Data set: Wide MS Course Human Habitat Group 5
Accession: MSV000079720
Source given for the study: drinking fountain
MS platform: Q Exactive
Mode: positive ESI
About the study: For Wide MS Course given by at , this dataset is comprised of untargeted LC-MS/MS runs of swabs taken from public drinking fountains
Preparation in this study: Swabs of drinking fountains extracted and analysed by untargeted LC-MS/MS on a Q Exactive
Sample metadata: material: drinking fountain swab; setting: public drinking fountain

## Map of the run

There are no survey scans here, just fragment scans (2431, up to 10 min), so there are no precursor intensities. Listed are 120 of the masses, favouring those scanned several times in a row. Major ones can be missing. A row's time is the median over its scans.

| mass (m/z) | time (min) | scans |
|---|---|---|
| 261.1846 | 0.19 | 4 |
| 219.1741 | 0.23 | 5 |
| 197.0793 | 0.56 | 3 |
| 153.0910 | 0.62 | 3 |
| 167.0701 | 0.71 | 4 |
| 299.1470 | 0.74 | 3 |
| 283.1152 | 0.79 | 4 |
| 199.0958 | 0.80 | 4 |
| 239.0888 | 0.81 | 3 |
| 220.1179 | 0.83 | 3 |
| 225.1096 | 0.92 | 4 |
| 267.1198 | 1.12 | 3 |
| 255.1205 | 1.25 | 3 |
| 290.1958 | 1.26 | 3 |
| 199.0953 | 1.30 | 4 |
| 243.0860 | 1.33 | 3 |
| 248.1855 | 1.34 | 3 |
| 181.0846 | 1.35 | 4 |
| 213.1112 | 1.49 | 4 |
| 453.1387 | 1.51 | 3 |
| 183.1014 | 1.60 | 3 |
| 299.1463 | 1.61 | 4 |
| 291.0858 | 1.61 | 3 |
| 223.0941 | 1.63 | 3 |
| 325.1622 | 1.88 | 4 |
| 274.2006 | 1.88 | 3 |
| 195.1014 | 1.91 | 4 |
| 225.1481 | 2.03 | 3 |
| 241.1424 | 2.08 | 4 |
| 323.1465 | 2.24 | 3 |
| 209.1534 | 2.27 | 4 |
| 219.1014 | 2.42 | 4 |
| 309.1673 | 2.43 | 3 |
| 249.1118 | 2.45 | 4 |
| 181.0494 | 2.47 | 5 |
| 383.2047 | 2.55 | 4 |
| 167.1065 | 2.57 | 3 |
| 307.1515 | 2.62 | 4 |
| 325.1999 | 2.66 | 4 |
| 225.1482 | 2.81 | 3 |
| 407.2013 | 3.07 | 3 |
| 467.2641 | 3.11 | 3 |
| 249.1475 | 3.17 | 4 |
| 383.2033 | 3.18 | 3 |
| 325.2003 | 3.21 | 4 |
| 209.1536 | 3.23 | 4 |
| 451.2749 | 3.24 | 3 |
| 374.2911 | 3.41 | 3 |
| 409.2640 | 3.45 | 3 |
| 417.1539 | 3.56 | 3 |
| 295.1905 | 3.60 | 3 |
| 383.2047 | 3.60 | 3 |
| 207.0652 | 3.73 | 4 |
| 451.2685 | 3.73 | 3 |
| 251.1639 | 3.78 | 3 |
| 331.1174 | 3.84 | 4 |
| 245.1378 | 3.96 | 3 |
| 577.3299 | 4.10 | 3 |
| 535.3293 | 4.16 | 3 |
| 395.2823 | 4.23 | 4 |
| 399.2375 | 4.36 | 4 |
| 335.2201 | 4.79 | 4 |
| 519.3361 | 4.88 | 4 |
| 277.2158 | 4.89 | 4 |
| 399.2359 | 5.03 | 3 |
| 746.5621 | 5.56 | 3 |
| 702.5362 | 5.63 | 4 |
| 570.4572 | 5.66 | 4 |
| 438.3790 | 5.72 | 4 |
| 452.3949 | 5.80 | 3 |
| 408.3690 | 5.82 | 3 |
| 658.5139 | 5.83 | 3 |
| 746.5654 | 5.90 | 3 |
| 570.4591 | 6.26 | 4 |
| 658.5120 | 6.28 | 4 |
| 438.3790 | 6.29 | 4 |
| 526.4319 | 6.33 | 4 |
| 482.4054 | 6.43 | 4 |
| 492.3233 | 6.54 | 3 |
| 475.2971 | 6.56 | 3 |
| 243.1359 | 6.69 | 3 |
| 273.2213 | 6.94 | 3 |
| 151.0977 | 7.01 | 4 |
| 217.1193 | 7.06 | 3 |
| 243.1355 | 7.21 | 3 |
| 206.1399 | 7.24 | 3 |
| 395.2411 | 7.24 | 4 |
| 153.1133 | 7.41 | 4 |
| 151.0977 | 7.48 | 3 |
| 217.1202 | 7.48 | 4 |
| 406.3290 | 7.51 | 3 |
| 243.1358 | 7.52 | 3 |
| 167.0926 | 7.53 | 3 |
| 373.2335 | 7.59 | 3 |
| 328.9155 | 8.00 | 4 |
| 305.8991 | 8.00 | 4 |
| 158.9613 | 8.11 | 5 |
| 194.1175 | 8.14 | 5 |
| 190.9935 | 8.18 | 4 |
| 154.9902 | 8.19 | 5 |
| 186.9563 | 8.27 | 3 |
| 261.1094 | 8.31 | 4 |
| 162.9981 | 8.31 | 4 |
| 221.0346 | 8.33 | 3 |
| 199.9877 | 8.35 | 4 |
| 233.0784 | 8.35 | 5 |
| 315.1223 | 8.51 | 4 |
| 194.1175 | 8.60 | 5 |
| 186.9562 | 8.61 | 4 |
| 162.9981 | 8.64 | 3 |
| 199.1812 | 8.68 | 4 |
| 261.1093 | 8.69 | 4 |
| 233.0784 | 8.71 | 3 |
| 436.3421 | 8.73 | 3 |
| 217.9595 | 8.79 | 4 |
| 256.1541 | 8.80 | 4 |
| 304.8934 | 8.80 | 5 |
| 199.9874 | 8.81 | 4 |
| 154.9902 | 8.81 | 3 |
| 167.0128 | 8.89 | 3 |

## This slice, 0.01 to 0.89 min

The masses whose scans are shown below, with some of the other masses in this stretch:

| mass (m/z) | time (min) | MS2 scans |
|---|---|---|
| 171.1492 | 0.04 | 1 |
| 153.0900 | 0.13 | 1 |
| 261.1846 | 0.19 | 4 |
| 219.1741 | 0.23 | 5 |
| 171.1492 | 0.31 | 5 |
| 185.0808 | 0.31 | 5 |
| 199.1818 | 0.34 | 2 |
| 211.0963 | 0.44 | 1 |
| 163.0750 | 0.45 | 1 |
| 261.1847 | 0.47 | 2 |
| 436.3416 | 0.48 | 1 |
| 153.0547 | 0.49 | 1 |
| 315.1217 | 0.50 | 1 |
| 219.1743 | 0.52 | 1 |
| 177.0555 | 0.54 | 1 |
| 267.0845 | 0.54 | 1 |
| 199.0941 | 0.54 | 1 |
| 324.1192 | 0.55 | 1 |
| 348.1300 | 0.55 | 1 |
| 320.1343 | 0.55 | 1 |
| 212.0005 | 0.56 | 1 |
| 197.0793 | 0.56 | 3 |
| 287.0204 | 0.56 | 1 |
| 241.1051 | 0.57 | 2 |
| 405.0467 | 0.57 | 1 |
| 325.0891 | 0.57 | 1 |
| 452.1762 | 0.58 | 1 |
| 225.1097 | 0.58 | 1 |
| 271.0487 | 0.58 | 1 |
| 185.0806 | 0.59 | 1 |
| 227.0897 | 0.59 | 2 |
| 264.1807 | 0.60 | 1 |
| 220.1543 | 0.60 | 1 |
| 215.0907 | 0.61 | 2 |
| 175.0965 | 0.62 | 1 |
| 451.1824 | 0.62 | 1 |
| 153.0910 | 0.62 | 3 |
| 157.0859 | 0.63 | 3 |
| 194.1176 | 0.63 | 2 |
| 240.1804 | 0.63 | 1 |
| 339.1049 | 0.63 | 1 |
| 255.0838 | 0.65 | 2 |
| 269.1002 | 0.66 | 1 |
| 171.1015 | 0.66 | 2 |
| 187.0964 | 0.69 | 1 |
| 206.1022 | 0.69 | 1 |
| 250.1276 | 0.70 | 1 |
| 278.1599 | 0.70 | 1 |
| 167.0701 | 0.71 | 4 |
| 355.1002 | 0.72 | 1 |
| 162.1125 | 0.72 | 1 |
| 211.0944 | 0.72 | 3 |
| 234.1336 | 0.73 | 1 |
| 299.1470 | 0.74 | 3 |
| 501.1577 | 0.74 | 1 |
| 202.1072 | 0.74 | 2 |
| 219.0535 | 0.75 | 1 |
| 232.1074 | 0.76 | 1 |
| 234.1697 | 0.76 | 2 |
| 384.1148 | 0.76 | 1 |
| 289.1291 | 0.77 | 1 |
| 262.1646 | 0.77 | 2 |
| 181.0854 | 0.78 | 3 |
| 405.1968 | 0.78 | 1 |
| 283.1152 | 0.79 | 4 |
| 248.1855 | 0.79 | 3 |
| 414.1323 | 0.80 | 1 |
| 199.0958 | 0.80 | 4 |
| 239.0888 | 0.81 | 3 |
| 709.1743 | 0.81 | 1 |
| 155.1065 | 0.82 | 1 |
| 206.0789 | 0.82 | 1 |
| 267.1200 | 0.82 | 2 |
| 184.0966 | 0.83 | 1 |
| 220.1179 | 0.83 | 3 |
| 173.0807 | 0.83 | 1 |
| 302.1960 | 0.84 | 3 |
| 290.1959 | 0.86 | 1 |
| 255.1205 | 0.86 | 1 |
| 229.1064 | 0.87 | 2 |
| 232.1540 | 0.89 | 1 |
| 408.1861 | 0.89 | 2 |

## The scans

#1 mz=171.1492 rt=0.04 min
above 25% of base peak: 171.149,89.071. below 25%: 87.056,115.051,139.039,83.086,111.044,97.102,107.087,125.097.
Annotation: C9H19N2O+; most likely C9H18N2O as [M+H]+. No structure assigned. (p = 0.88).
Candidates for C9H18N2O [M+H]+, with the chance of each: 3-Cyclohexyl-1,1-dimethylurea, CN(C)C(=O)NC1CCCCC1: 0.24; 1-Cyclohexyl-3-ethylurea, CCNC(=O)NC1CCCCC1: 0.05; none of these: 0.71
Fragment ions: 171.149 C9H19N2O+ (precursor); 89.071 C3H9N2O+ (loss of C6H10); 87.056 C3H7N2O+ (loss of C6H12); 83.086 C6H11+ (loss of C3H8N2O)

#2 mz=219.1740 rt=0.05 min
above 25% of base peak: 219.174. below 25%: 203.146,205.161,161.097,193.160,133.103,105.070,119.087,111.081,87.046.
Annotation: Ion formula probably C15H23O+.

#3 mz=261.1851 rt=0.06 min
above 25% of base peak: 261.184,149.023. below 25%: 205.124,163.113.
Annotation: Ion formula probably C17H25O2+. This scan alone may not settle the call.

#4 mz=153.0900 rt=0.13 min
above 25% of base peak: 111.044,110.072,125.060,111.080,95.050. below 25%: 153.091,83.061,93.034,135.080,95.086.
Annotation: Ion formula probably C9H13O2+. This scan alone may not settle the call. (p = 0.59).
Candidates for C9H12O2 [M+H]+, with the chance of each: 3,5-Dimethoxytoluene, COc1cc(C)cc(OC)c1: 0.10; Trimethylhydroquinone, Cc1cc(O)c(C)c(C)c1O: 0.04; 4-methyl-2-propylcyclopent-4-ene-1,3-dione, CCCC1C(=O)C=C(C)C1=O: 0.04; 1-(5-methoxycyclohexa-1,4-dien-1-yl)ethanone, COC1=CCC=C(C(C)=O)C1: 0.03; none of these: 0.79
Fragment ions: 125.060 C7H9O2+ (loss of C2H4); 111.080 C7H11O+ (loss of C2H2O); 111.044 C6H7O2+ (loss of C3H6); 95.086 C7H11+ (loss of C2H2O2); 95.050 C6H7O+ (loss of C3H6O); 93.034 C6H5O+ (loss of C3H8O)

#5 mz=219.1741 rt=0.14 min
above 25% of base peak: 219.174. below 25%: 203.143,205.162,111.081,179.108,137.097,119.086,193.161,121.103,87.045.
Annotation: Ion formula probably C15H23O+.

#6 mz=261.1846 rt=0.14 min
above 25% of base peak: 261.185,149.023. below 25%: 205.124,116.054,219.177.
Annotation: Ion formula probably C17H25O2+. This scan alone may not settle the call.

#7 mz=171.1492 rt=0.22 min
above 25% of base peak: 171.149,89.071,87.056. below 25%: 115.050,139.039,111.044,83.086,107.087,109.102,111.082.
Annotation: C9H19N2O+; most likely C9H18N2O as [M+H]+. No structure assigned. (p = 0.88).
Candidates for C9H18N2O [M+H]+, with the chance of each: 3-Cyclohexyl-1,1-dimethylurea, CN(C)C(=O)NC1CCCCC1: 0.24; 1-Cyclohexyl-3-ethylurea, CCNC(=O)NC1CCCCC1: 0.05; none of these: 0.71
Fragment ions: 171.149 C9H19N2O+ (precursor); 89.071 C3H9N2O+ (loss of C6H10); 87.056 C3H7N2O+ (loss of C6H12); 83.086 C6H11+ (loss of C3H8N2O)

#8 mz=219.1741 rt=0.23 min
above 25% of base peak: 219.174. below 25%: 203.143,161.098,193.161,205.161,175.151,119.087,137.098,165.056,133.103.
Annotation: Ion formula probably C15H23O+.

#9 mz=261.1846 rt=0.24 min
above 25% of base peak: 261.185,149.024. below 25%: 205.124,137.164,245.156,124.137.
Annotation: Ion formula probably C17H25O2+. This scan alone may not settle the call.

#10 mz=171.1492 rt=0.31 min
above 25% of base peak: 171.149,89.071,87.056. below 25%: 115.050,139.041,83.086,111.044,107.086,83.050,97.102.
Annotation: C9H19N2O+; most likely C9H18N2O as [M+H]+. No structure assigned. (p = 0.87).
Candidates for C9H18N2O [M+H]+, with the chance of each: 3-Cyclohexyl-1,1-dimethylurea, CN(C)C(=O)NC1CCCCC1: 0.24; 1-Cyclohexyl-3-ethylurea, CCNC(=O)NC1CCCCC1: 0.05; none of these: 0.71
Fragment ions: 171.149 C9H19N2O+ (precursor); 107.086 C8H11+; 89.071 C3H9N2O+ (loss of C6H10); 87.056 C3H7N2O+ (loss of C6H12); 83.086 C6H11+ (loss of C3H8N2O)

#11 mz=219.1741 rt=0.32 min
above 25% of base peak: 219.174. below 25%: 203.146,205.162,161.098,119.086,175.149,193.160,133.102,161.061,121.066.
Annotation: The ion is C15H23O+.

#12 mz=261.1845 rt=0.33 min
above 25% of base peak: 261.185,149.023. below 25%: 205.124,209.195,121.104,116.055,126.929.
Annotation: Ion formula probably C17H25O2+. This scan alone may not settle the call.

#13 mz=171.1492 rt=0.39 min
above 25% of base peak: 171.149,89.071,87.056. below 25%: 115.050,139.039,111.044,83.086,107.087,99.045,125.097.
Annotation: C9H19N2O+; most likely C9H18N2O as [M+H]+. No structure assigned. (p = 0.88).
Candidates for C9H18N2O [M+H]+, with the chance of each: 3-Cyclohexyl-1,1-dimethylurea, CN(C)C(=O)NC1CCCCC1: 0.24; 1-Cyclohexyl-3-ethylurea, CCNC(=O)NC1CCCCC1: 0.05; none of these: 0.71
Fragment ions: 171.149 C9H19N2O+ (precursor); 89.071 C3H9N2O+ (loss of C6H10); 87.056 C3H7N2O+ (loss of C6H12); 83.086 C6H11+ (loss of C3H8N2O)

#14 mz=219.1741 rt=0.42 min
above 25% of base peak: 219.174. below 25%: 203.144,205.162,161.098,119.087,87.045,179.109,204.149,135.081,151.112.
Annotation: Ion formula probably C15H23O+.

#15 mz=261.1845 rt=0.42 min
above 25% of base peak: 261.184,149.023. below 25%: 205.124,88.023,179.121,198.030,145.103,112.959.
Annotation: Ion formula probably C17H25O2+. This scan alone may not settle the call.

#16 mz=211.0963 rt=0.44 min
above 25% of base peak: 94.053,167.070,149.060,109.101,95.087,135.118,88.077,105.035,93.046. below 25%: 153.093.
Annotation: The ion is C11H15O4+.

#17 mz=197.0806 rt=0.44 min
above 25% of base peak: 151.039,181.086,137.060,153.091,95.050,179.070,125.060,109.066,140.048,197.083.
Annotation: C10H13O4+; most likely C10H12O4 as [M+H]+. No structure assigned.

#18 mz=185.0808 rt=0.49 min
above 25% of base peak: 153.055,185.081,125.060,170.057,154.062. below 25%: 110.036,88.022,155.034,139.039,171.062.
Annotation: C9H13O4+; most likely C9H12O4 as [M+H]+. No structure assigned. (p = 0.99).
Fragment ions: 185.081 C9H13O4+ (precursor); 170.057 C8H10O4+•; 154.062 C8H10O3+•; 153.055 C8H9O3+ (loss of CH4O); 125.060 C7H9O2+ (loss of C2H4O2)

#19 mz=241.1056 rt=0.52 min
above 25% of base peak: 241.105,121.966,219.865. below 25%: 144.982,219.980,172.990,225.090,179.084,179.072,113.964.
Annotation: Unassigned.

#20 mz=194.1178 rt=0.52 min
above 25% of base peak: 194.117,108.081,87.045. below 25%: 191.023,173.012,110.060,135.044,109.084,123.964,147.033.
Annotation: Ion formula probably C11H16NO2+. This scan alone may not settle the call. (p = 0.82).
Fragment ions: 194.117 C11H16NO2+ (precursor); 135.044 C8H7O2+ (loss of C3H9N); 110.060 C6H8NO+ (loss of C5H8O); 108.081 C7H10N+ (loss of C4H6O2); 87.045 C4H7O2+

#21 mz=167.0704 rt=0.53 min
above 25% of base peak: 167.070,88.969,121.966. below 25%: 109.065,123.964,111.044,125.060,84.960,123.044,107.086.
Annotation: C9H11O3+; most likely C9H10O3 as [M+H]+. No structure assigned. (p = 0.94).
Fragment ions: 167.070 C9H11O3+ (precursor); 125.060 C7H9O2+ (loss of C2H2O); 123.044 C7H7O2+ (loss of C2H4O); 111.044 C6H7O2+ (loss of C3H4O); 109.065 C7H9O+ (loss of C2H2O2)

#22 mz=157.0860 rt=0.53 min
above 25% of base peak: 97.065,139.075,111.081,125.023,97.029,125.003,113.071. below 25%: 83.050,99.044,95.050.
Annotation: The ion is C8H13O3+. (p = 0.99).
Fragment ions: 139.075 C8H11O2+ (loss of H2O); 111.081 C7H11O+ (loss of CH2O2); 99.044 C5H7O2+ (loss of C3H6O); 97.065 C6H9O+ (loss of C2H4O2); 97.029 C5H5O2+ (loss of C3H8O); 95.050 C6H7O+ (loss of C2H6O2); 83.050 C5H7O+ (loss of C3H6O2)

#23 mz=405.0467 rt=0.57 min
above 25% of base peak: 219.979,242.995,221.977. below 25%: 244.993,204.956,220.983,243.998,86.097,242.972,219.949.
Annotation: Precursor loses C6H10O5 to 242.995. By mass alone: 86.097 C5H12N+.

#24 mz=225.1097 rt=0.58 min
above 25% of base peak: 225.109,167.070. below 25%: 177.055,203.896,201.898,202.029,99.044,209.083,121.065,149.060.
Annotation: Ion formula probably C10H18NaO4+.

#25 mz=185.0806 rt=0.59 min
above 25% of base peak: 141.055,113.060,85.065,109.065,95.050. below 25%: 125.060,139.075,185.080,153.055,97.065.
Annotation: The ion is C9H13O4+. (p = 0.99).
Fragment ions: 185.080 C9H13O4+ (precursor); 153.055 C8H9O3+ (loss of CH4O); 141.055 C7H9O3+ (loss of C2H4O); 139.075 C8H11O2+ (loss of CH2O2); 125.060 C7H9O2+ (loss of C2H4O2); 113.060 C6H9O2+ (loss of C3H4O2); 109.065 C7H9O+ (loss of C2H4O3); 97.065 C6H9O+ (loss of C3H4O3); 95.050 C6H7O+ (loss of C3H6O3); 85.065 C5H9O+

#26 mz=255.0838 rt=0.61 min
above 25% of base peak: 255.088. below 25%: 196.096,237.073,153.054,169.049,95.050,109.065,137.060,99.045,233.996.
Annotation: Precursor loses H2O to 237.073. By mass alone: 109.065 C7H9O+, 99.045 C5H7O2+, 95.050 C6H7O+.

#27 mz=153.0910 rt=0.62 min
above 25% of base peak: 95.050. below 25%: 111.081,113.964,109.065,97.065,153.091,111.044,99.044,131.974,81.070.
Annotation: The ion is C9H13O2+. (p = 1.00).
Fragment ions: 111.081 C7H11O+ (loss of C2H2O); 111.044 C6H7O2+ (loss of C3H6); 109.065 C7H9O+ (loss of C2H4O); 99.044 C5H7O2+ (loss of C4H6); 97.065 C6H9O+ (loss of C3H4O); 95.050 C6H7O+ (loss of C3H6O); 81.070 C6H9+ (loss of C3H4O2)

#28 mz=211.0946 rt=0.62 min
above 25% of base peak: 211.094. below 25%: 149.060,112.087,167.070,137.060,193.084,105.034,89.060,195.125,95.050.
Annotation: Ion formula probably C9H16NaO4+. This spectrum alone may not be enough to confirm it. (p = 0.73).
Fragment ions: 211.094 C9H16NaO4+ (precursor); 193.084 C9H14NaO3+ (loss of H2O); 137.060 C8H9O2+; 105.034 C7H5O+; 95.050 C6H7O+; 89.060 C4H9O2+

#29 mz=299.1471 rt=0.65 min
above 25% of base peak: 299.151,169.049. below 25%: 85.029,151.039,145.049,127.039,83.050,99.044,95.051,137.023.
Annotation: By mass alone: 99.044 C5H7O2+, 85.029 C4H5O2+, 83.050 C5H7O+.

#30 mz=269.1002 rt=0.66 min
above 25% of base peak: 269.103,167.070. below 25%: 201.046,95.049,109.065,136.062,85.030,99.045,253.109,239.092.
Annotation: By mass alone: 136.062 C5H6N5+, 109.065 C7H9O+, 95.049 C6H7O+. Commonly read as 136.062 (protonated adenine), though other structures fit.

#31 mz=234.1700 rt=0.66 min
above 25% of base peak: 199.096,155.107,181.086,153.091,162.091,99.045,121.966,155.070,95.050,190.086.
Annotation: C11H24NO4+; most likely C11H20O4 as [M+NH4]+. No structure assigned. Much of the strong signal is not assigned to this ion.

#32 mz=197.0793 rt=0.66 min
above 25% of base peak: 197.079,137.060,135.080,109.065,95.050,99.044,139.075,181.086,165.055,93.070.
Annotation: Ion formula probably C8H14NaO4+. This spectrum alone may not be enough to confirm it. (p = 0.72).
Fragment ions: 197.079 C8H14NaO4+ (precursor); 139.075 C8H11O2+; 137.060 C8H9O2+; 109.065 C7H9O+; 99.044 C5H7O2+ (loss of C3H7NaO2); 95.050 C6H7O+; 93.070 C7H9+

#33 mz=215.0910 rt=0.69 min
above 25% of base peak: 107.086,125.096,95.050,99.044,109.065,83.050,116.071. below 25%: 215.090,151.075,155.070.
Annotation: Ion formula probably C10H15O5+. (p = 0.58).
Fragment ions: 215.090 C10H15O5+ (precursor); 155.070 C8H11O3+ (loss of C2H4O2); 151.075 C9H11O2+ (loss of CH2O2 + H2O); 109.065 C7H9O+; 107.086 C8H11+; 99.044 C5H7O2+; 95.050 C6H7O+; 83.050 C5H7O+

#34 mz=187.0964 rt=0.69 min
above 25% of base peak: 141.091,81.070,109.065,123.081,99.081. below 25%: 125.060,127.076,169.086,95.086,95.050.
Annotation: C9H15O4+; most likely C9H14O4 as [M+H]+. No structure assigned. (p = 0.93).
Fragment ions: 169.086 C9H13O3+ (loss of H2O); 141.091 C8H13O2+ (loss of CH2O2); 127.076 C7H11O2+ (loss of C2H4O2); 125.060 C7H9O2+ (loss of C2H6O2); 109.065 C7H9O+ (loss of C2H6O3); 99.081 C6H11O+ (loss of C3H4O3); 95.086 C7H11+ (loss of C2H4O4); 95.050 C6H7O+ (loss of C3H8O3); 81.070 C6H9+

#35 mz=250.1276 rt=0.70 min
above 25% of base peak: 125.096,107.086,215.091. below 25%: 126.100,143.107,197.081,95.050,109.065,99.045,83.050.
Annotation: Precursor loses H2O + NH3 to 215.091. Formula candidates: C10H20NO6+, score 0.50. If right, neutral C10H19NO6, [M+H]+. Under C10H20NO6+: peaks explained: 215.091 C10H15O5+, 197.081 C10H13O4+, 143.107 C8H15O2+, 109.065 C7H9O+, 107.086 C8H11+, 95.050 C6H7O+, 83.050 C5H7O+. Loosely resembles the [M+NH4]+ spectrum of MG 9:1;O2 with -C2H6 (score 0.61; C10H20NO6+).

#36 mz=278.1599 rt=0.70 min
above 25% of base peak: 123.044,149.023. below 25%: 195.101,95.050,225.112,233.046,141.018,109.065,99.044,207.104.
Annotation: By mass alone: 99.044 C5H7O2+.

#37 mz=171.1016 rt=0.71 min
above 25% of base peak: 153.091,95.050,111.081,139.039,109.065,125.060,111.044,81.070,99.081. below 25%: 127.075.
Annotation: The ion is C9H15O3+. (p = 1.00).
Fragment ions: 127.075 C7H11O2+ (loss of C2H4O); 125.060 C7H9O2+ (loss of C2H6O); 111.081 C7H11O+ (loss of C2H4O2); 111.044 C6H7O2+ (loss of C3H8O); 109.065 C7H9O+ (loss of C2H6O2); 99.081 C6H11O+ (loss of C3H4O2); 95.050 C6H7O+ (loss of C3H8O2); 81.070 C6H9+ (loss of C3H6O3)

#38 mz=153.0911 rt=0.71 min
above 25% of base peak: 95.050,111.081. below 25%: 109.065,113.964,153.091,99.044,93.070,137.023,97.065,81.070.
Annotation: The ion is C9H13O2+. (p = 1.00).
Fragment ions: 111.081 C7H11O+ (loss of C2H2O); 109.065 C7H9O+ (loss of C2H4O); 99.044 C5H7O2+ (loss of C4H6); 97.065 C6H9O+ (loss of C3H4O); 95.050 C6H7O+ (loss of C3H6O); 93.070 C7H9+ (loss of C2H4O2); 81.070 C6H9+ (loss of C3H4O2)

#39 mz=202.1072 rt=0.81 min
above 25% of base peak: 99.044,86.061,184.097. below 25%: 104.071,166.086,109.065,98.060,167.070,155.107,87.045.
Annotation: The ion is C9H16NO4+. May be an in-source fragment. (p = 1.00).
Fragment ions: 184.097 C9H14NO3+ (loss of H2O); 167.070 C9H11O3+ (loss of H2O + NH3); 166.086 C9H12NO2+ (loss of 2 H2O); 109.065 C7H9O+ (loss of C2H7NO3); 104.071 C4H10NO2+ (loss of C5H6O2); 99.044 C5H7O2+; 98.060 C5H8NO+; 87.045 C4H7O2+; 86.061 C4H8NO+

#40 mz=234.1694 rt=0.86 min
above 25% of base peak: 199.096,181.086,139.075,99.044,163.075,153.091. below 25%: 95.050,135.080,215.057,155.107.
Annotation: Ion formula probably C11H24NO4+. This scan alone may not settle the call. Much of the strong signal is not assigned to this ion.

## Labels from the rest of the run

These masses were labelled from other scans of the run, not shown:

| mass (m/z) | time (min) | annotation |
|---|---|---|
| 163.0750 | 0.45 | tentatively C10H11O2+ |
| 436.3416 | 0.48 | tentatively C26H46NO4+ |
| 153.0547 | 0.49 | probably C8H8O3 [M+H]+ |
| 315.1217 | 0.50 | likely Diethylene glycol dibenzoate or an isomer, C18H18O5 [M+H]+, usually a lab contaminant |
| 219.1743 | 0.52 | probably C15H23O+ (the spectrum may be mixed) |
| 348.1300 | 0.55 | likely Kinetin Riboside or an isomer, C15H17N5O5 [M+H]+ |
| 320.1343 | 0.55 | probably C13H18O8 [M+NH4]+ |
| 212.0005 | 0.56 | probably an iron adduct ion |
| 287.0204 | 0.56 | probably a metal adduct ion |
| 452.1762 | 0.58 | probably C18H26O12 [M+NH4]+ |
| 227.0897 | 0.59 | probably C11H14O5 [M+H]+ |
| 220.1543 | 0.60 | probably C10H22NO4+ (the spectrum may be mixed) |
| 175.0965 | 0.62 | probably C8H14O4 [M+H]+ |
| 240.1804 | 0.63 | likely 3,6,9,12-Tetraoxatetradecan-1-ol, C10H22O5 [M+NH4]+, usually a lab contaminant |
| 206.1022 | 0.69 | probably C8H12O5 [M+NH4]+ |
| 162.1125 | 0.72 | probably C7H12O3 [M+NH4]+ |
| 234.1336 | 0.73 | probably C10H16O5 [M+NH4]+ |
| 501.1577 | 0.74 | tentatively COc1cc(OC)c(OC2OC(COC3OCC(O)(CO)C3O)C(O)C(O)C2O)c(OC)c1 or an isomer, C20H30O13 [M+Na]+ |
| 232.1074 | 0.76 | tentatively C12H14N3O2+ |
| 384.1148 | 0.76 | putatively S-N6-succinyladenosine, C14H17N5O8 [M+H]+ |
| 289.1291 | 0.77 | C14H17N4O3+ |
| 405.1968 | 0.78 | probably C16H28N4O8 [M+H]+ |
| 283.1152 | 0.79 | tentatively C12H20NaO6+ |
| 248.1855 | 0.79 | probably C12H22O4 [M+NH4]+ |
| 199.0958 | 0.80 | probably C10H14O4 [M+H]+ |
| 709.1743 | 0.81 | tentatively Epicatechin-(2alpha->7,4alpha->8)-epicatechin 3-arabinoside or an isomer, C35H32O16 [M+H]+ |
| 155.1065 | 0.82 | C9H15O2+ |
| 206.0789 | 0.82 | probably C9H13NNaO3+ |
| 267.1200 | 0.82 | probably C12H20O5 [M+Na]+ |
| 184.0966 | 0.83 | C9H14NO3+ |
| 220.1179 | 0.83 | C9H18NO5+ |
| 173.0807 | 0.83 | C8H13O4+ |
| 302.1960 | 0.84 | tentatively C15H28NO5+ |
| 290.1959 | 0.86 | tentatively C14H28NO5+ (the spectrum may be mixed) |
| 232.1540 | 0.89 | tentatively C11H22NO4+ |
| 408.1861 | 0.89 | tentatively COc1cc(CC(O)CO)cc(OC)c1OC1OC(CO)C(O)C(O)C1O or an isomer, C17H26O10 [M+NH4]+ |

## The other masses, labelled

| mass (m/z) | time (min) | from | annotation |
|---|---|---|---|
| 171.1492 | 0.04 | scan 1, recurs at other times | probably C9H18N2O [M+H]+ (perhaps background, or a peak's tail) |
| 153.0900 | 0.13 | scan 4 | tentatively C9H13O2+ |
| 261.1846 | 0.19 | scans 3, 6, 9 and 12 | tentatively C17H25O2+ |
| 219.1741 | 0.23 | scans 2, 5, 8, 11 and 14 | tentatively C15H23O+ |
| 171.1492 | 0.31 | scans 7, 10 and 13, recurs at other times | probably C9H18N2O [M+H]+ (perhaps background, or a peak's tail) |
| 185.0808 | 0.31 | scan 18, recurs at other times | probably C9H12O4 [M+H]+ (perhaps background, or a peak's tail) |
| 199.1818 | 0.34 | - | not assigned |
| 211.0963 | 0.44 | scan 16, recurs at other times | probably C11H15O4+ (perhaps background, or a peak's tail) |
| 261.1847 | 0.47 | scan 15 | tentatively C17H25O2+ |
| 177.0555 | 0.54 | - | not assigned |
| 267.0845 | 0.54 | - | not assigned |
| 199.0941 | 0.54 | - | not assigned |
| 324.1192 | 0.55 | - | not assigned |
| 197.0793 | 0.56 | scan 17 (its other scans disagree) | probably C10H12O4 [M+H]+ |
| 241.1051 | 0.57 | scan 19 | not assigned |
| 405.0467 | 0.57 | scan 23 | not assigned |
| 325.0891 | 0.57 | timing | probably [M+Na]+ of the molecule that gives 320.1343 (C13H18O8) |
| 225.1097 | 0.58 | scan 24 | tentatively C10H18NaO4+ |
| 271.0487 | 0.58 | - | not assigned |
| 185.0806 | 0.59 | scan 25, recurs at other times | C9H13O4+ (perhaps background, or a peak's tail) |
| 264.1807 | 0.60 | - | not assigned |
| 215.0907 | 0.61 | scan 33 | tentatively C10H15O5+ |
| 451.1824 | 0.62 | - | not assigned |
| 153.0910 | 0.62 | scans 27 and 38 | C9H13O2+ |
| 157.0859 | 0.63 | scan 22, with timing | probably [M+H-H2O]+ of the molecule that gives 175.0965 (C8H14O4) |
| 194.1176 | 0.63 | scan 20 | tentatively C11H16NO2+ |
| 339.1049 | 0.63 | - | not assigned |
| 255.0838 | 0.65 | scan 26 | not assigned |
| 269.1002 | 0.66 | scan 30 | not assigned |
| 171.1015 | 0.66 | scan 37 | C9H15O3+ |
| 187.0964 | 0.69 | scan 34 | probably C9H14O4 [M+H]+ |
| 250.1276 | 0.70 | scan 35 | not assigned |
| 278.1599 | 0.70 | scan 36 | not assigned |
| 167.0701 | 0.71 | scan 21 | probably C9H10O3 [M+H]+ |
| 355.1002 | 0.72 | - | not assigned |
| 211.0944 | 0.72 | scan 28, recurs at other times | tentatively C9H16NaO4+ (perhaps background, or a peak's tail) |
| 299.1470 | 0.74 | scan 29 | not assigned |
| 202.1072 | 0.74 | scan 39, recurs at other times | C9H16NO4+ (perhaps background, or a peak's tail) |
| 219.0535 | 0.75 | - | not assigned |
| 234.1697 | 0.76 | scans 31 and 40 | probably C11H20O4 [M+NH4]+ (the spectrum may be mixed) |
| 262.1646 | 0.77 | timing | probably [M+NH4]+ of the molecule that gives 267.1200 (C12H20O5) |
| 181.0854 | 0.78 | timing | probably [M+H-H2O]+ of the molecule that gives 199.0958 (C10H14O4) |
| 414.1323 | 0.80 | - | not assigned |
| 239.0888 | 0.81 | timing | probably [M+Na]+ of the molecule that gives 234.1336 (C10H16O5) |
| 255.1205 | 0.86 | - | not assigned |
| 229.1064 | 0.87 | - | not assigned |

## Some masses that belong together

- At 0.55 min, 2 masses probably come from one molecule, C13H18O8: 320.1343 [M+NH4]+ and 325.0891 [M+Na]+.
- At 0.62 min, 2 masses probably come from one molecule, C8H14O4: 175.0965 [M+H]+ and 157.0859 [M+H-H2O]+.
- At 0.73 min, 2 masses probably come from one molecule, C10H16O5: 234.1336 [M+NH4]+ and 239.0888 [M+Na]+.
- At 0.80 min, 2 masses probably come from one molecule, C10H14O4: 199.0958 [M+H]+ and 181.0854 [M+H-H2O]+.
- At 0.82 min, 2 masses probably come from one molecule, C12H20O5: 267.1200 [M+Na]+ and 262.1646 [M+NH4]+.